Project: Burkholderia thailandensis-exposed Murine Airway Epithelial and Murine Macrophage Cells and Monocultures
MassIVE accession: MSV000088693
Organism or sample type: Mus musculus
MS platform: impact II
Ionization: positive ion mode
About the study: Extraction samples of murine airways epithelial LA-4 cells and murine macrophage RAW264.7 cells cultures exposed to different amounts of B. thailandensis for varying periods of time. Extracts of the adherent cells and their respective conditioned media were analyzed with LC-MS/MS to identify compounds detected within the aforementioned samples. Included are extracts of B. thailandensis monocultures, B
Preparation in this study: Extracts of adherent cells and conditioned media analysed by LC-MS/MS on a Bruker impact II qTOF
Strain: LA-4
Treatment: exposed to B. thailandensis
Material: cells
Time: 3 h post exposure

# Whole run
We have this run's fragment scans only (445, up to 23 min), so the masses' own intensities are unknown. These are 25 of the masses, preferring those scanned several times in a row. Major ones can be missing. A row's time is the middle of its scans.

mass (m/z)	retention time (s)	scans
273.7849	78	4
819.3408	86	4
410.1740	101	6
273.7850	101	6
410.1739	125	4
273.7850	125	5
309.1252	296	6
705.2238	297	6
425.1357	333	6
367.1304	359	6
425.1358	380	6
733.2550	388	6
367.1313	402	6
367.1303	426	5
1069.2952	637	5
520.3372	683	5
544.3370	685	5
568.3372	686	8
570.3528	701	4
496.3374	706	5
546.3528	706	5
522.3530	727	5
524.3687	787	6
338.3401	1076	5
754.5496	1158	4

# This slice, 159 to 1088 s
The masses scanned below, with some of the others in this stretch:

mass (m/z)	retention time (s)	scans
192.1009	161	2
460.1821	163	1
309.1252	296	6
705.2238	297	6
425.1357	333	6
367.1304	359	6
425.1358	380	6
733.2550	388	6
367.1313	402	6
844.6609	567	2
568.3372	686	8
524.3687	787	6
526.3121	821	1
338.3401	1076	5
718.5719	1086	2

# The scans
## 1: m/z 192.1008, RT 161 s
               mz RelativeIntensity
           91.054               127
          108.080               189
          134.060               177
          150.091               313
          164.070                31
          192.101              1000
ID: Mass differences fit C2H4 to 164.070, C2H2O to 150.091. Tentative formulas, best first: C11H14NO2+ 0.89. If right, neutral C11H13NO2, [M+H]+. Under C11H14NO2+: fragments: 164.070 C9H10NO2+, 150.091 C9H12NO+, 134.060 C8H8NO+, 108.080 C7H10N+, 91.054 C7H7+. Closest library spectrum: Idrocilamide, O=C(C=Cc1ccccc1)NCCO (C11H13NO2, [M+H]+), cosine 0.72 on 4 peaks; too weak to name it.

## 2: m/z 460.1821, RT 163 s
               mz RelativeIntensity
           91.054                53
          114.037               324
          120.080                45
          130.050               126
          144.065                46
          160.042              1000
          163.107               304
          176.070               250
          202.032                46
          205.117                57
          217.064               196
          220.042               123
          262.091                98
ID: Small ions: 163.107 C6H15N2O3+, 130.050 C5H8NO3+, 91.054 C7H7+. No confident formula. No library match.

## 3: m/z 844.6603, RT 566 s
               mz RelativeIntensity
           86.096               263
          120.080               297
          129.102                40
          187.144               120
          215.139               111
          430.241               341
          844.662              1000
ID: Small ions: 129.102 C6H13N2O+, 120.080 C8H10N+. Often a marker: 120.080 (phenylalanine immonium); isomers are possible. No confident formula. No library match.

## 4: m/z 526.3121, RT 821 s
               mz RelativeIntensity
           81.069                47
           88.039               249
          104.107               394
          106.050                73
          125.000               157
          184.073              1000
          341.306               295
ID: A weak lead: LPS 18:0, C24H48NO9P, [M+H]+. Estimated probability 0.57.
Fragment ions: m/z 81.069 C6H9+; m/z 88.039 C3H6NO2+; m/z 104.107 C5H14NO+; m/z 106.050 C3H8NO3+; m/z 125.000 C2H6O4P+

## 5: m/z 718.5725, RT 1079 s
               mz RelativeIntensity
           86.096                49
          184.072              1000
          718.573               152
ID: Likely the lipid PC O-32:1 (C40H80NO7P, [M+H]+). Estimated probability 0.82.
Fragment ions: m/z 86.096 C5H12N+; m/z 718.573 C40H81NO7P+ (precursor)

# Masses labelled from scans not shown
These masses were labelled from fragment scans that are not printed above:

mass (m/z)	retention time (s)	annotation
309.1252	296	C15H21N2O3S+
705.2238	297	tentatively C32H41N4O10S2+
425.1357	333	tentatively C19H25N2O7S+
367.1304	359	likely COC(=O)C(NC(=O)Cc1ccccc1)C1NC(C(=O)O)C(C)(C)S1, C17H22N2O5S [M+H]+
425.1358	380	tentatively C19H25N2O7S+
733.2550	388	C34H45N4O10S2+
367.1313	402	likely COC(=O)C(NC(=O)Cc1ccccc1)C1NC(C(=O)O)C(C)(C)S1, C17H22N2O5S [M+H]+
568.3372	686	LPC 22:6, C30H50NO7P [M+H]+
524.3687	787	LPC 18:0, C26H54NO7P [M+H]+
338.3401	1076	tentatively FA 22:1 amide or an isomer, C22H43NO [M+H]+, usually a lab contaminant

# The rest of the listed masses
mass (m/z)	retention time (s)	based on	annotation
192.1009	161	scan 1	unknown
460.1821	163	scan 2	unknown
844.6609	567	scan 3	unknown
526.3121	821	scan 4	tentatively LPS 18:0, C24H48NO9P [M+H]+
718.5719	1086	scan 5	likely PC O-32:1, C40H80NO7P [M+H]+